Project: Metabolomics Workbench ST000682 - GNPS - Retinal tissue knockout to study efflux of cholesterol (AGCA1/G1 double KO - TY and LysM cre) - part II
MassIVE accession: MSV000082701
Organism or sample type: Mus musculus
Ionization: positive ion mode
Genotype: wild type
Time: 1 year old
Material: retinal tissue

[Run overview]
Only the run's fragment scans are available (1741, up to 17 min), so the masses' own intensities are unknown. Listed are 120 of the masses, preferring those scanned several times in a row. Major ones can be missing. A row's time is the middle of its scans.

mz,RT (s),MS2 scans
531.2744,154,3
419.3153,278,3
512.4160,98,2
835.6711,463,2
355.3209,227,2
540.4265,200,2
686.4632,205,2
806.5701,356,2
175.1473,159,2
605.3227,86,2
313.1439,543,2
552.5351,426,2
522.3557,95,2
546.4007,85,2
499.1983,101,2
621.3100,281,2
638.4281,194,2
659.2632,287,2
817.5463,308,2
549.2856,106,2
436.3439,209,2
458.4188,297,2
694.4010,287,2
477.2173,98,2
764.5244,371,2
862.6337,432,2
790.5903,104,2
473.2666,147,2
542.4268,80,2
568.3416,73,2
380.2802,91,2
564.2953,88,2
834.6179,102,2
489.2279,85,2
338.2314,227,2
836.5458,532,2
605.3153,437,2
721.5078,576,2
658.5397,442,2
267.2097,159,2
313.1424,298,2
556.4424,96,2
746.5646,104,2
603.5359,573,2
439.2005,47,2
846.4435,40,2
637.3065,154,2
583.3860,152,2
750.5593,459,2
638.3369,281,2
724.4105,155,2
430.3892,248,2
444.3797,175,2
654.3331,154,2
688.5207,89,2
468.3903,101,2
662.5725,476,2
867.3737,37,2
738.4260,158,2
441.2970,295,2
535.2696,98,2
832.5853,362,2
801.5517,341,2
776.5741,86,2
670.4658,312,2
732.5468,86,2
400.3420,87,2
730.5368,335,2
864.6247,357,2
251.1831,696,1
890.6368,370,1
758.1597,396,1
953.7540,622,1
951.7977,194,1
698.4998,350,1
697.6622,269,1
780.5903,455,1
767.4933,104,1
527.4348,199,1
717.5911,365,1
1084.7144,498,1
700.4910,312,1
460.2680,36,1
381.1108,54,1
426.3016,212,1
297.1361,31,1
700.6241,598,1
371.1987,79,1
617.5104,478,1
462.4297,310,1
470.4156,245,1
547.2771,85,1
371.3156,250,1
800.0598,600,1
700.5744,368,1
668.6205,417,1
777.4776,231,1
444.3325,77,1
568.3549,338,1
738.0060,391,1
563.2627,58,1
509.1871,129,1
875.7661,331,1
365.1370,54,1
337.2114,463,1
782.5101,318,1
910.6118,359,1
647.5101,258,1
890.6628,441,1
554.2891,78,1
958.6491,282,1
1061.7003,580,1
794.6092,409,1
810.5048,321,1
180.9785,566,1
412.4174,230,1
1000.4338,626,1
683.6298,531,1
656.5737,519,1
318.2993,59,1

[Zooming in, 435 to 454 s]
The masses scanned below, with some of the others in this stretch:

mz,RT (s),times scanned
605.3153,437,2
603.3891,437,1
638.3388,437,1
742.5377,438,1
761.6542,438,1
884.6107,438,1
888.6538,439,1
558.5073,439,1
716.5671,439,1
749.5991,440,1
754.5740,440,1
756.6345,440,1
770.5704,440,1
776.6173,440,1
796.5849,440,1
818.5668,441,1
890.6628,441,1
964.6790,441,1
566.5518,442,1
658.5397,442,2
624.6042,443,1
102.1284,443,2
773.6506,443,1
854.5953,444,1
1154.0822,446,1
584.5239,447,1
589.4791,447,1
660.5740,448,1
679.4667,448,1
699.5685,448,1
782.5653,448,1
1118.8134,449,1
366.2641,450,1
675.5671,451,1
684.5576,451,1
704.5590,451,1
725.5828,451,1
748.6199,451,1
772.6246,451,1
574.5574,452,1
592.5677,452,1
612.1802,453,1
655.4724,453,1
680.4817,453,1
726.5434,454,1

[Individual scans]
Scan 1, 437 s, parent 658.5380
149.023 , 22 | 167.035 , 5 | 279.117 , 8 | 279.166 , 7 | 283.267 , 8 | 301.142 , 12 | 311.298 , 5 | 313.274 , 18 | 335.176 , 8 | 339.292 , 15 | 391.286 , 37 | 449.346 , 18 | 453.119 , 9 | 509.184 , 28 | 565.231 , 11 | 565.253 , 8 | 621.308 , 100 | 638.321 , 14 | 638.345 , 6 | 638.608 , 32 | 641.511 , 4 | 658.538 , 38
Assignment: Best ion formula, uncertain: C41H72NO5+. Some main peaks are unassigned, so the spectrum may be mixed.

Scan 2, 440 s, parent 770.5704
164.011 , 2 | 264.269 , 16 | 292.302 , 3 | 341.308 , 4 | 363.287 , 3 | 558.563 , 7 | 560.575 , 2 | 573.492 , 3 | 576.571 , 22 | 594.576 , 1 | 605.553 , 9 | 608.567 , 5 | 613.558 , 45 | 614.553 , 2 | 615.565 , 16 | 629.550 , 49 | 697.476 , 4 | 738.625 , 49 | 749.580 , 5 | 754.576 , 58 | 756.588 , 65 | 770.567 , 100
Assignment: Best ion formula, uncertain: C41H82NNaO8P+.

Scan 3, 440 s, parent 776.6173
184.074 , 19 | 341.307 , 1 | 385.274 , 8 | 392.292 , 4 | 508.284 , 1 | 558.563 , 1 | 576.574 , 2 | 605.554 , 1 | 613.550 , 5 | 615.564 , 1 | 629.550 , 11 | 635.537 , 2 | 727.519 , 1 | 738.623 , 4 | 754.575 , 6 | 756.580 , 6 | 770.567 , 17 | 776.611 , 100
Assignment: Level 3: PC 35:0 | C43H86NO8P | [M+H]+.
Peak assignments: 184.074 C5H15NO4P+ | 341.307 C21H41O3+ | 392.292 C20H43NO4P+ | 576.574 C38H74NO2+ | 629.550 C41H73O4+ | 635.537 C36H76O6P+ | 776.611 C43H87NO8P+ precursor

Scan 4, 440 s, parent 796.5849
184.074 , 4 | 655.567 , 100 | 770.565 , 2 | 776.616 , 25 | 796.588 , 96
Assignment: phosphatidylethanolamine; PE 40:4; C45H82NO8P; [M+H]+.
Peak assignments: 655.567 C43H75O4+ | 796.588 C45H83NO8P+ precursor

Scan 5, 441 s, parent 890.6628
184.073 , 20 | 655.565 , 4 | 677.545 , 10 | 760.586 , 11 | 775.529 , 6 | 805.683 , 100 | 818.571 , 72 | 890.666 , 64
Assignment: Best ion formula, uncertain: C52H93NO8P+.
Peak assignments: 184.073 C5H15NO4P+ | 655.565 C43H75O4+ | 677.545 C38H78O7P+ | 775.529 C45H76O8P+ | 818.571 C47H81NO8P+ (loss of C5H12) | 890.666 C52H93NO8P+ precursor

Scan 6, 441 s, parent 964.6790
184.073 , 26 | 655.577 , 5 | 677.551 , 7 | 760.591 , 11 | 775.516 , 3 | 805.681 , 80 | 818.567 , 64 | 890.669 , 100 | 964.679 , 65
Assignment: Best ion formula, uncertain: C58H95NO8P+. A better scan would help confirm this.
Peak assignments: 184.073 C5H15NO4P+ | 655.577 C40H80O4P+ | 818.567 C47H81NO8P+ | 964.679 C58H95NO8P+ precursor

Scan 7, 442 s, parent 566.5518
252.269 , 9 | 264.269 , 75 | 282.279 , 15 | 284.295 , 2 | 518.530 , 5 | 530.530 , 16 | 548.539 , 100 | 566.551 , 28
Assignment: [M+H]+ of Cer 18:1;O2/18:0, C36H71NO3 (rule-based lipid annotation).
Peak assignments: 252.269 C17H34N+ | 264.269 C18H34N+ | 282.279 C18H36NO+ | 518.530 C35H68NO+ (loss of CH4O2) | 530.530 C36H68NO+ (loss of 2 H2O) | 548.539 C36H70NO2+ (loss of H2O) | 566.551 C36H72NO3+ precursor

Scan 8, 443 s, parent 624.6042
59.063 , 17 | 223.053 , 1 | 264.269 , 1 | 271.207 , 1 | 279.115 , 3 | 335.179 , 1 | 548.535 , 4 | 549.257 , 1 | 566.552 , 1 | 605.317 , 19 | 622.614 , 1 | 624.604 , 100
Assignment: Likely inorganic or metal-containing ion. A better scan would help confirm this.

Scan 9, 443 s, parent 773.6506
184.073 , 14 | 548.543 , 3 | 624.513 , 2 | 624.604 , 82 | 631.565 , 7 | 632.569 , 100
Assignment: Best ion formula, uncertain: C44H90N2O6P+. A better scan would help confirm this.

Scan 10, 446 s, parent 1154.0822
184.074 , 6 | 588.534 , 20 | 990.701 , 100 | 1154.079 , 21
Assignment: Composition C72H142N2NaO6+; not identified further. This ion alone may not settle the call. Some main peaks are unassigned, so the spectrum may be mixed.

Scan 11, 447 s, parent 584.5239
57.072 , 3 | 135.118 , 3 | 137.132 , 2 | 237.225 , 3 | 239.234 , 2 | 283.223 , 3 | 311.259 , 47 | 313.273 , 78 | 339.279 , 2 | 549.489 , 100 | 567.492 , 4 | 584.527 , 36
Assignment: diacylglycerol; DG 16:0_16:1; C35H66O5; [M+NH4]+.
Peak assignments: 311.259 C19H35O3+ | 313.273 C19H37O3+ | 549.489 C35H65O4+ (loss of H2O + NH3) | 584.527 C35H70NO5+ precursor

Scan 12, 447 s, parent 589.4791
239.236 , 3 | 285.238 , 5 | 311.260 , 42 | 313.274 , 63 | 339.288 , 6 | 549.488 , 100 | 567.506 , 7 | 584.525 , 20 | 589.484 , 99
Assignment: Elutes with scan 11, and together they fit one molecule, C35H66O5, as [M+NH4]+ there and [M+Na]+ here. The ion is then C35H66NaO5+.
Peak assignments: 311.260 C19H35O3+ | 313.274 C19H37O3+ | 589.484 C35H66NaO5+ precursor

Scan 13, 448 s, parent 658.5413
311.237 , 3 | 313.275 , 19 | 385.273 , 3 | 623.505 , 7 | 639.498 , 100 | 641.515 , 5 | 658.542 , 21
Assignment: Best ion formula, uncertain: C41H72NO5+. Some main peaks are unassigned, so the spectrum may be mixed.

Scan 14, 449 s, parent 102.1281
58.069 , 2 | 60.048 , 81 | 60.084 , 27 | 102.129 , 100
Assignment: Best ion formula, uncertain: C6H16N+.

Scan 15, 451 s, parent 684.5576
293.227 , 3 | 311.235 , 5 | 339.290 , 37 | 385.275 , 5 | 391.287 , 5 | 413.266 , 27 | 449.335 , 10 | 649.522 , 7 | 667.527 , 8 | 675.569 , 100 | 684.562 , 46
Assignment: Level 3: DG 18:1_22:6 | C43H70O5 | [M+NH4]+.
Peak assignments: 311.235 C22H31O+ | 339.290 C21H39O3+ | 385.275 C25H37O3+ | 391.287 C24H39O4+ | 413.266 C26H37O4+ | 649.522 C43H69O4+ (loss of H2O + NH3) | 667.527 C43H71O5+ (loss of NH3) | 684.562 C43H74NO5+ precursor

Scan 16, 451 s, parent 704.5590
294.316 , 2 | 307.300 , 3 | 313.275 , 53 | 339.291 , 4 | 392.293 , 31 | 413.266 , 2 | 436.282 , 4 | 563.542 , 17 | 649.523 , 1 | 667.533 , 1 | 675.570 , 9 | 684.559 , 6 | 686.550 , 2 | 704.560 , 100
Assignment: Composition C39H79NO7P+; not identified further. Class: Glycerophospholipids.
Peak assignments: 307.300 C21H39O+ | 313.275 C19H37O3+ | 339.291 C21H39O3+ | 392.293 C20H43NO4P+ | 436.282 C21H43NO6P+ | 563.542 C37H71O3+ | 686.550 C39H77NO6P+ (loss of H2O) | 704.560 C39H79NO7P+ precursor

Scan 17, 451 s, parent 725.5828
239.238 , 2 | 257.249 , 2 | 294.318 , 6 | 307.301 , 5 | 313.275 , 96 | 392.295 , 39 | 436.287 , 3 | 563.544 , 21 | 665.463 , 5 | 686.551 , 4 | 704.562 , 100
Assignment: Best ion formula, uncertain: C45H77N2O5+. This ion alone may not settle the call.
Peak assignments: 294.318 C20H40N+ | 307.301 C21H39O+ | 313.275 C19H37O3+ | 392.295 C27H38NO+

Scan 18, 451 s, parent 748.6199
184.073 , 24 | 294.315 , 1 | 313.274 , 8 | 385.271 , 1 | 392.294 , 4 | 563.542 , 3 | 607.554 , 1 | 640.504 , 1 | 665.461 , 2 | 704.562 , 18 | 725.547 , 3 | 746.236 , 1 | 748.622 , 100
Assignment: ether phosphatidylcholine; PC O-34:0; C42H86NO7P; [M+H]+.
Peak assignments: 184.073 C5H15NO4P+ | 313.274 C19H37O3+ | 563.542 C37H71O3+ | 704.562 C39H79NO7P+ (loss of C3H8) | 748.622 C42H87NO7P+ precursor

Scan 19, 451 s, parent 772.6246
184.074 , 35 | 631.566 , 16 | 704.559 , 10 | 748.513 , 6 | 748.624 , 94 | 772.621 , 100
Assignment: Best ion formula, uncertain: C44H87NO7P+.

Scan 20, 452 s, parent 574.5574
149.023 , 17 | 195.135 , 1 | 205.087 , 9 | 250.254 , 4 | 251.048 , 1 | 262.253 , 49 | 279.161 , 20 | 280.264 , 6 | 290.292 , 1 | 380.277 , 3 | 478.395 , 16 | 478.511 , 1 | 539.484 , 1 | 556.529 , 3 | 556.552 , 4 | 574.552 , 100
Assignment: Tentatively the lipid Cer 38:2;O2 (C38H73NO3, [M+H-H2O]+).

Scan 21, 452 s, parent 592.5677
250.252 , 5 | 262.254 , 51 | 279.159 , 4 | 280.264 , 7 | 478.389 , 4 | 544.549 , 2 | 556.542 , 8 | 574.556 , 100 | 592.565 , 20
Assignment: Elutes with scan 20, and the two masses fit one molecule, C38H73NO3, as [M+H-H2O]+ there and [M+H]+ here. So this ion is probably C38H74NO3+.
Peak assignments: 250.252 C17H32N+ | 262.254 C18H32N+ | 280.264 C18H34NO+ | 556.542 C38H70NO+ (loss of 2 H2O) | 574.556 C38H72NO2+ (loss of H2O) | 592.565 C38H74NO3+ precursor

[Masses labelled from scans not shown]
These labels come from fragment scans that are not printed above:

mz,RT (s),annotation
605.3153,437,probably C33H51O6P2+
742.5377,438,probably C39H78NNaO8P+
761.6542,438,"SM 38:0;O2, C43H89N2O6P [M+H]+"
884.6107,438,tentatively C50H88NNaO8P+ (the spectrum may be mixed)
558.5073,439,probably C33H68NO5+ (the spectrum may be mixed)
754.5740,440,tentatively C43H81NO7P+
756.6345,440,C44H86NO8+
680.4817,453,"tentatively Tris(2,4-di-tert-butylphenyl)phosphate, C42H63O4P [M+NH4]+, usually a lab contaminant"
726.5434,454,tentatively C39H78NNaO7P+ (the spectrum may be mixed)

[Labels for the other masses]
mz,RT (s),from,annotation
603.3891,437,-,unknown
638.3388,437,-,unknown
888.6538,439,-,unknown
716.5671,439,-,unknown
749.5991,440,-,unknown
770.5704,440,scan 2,tentatively C41H82NNaO8P+
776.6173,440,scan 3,"PC 35:0, C43H86NO8P [M+H]+"
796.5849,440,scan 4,"PE 40:4, C45H82NO8P [M+H]+"
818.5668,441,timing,probably [M+Na]+ of the molecule that gives 796.5849 (PE 40:4)
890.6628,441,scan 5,tentatively C52H93NO8P+
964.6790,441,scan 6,tentatively C58H95NO8P+
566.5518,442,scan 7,"Cer 18:1;O2/18:0, C36H71NO3 [M+H]+"
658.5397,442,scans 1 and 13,tentatively C41H72NO5+ (the spectrum may be mixed)
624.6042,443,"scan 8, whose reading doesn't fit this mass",unknown
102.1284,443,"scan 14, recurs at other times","tentatively C6H16N+ (perhaps background, or a peak's tail)"
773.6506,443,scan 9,tentatively C44H90N2O6P+
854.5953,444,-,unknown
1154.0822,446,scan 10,probably C72H142N2NaO6+ (the spectrum may be mixed)
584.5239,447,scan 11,"DG 16:0_16:1, C35H66O5 [M+NH4]+"
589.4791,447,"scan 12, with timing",probably [M+Na]+ of the molecule that gives 584.5239 (DG 16:0_16:1)
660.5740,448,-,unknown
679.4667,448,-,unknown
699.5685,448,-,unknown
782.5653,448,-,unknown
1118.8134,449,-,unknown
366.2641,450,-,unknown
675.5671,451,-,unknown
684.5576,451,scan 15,"DG 18:1_22:6, C43H70O5 [M+NH4]+"
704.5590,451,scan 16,C39H79NO7P+
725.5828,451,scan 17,tentatively C45H77N2O5+
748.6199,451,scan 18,"PC O-34:0, C42H86NO7P [M+H]+"
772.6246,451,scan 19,tentatively C44H87NO7P+
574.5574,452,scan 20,"tentatively Cer 38:2;O2, C38H73NO3 [M+H-H2O]+"
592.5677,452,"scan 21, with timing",probably [M+H]+ of the molecule that gives 574.5574 (tentatively Cer 38:2;O2)
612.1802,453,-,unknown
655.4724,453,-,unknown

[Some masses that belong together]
- At 440 s, 2 masses probably come from one molecule, PE 40:4 (C45H82NO8P): 796.5849 [M+H]+ and 818.5668 [M+Na]+.
- At 447 s, 2 masses probably come from one molecule, DG 16:0_16:1 (C35H66O5): 584.5239 [M+NH4]+ and 589.4791 [M+Na]+.
- At 452 s, 2 masses probably come from one molecule, tentatively Cer 38:2;O2 (C38H73NO3): 574.5574 [M+H-H2O]+ and 592.5677 [M+H]+.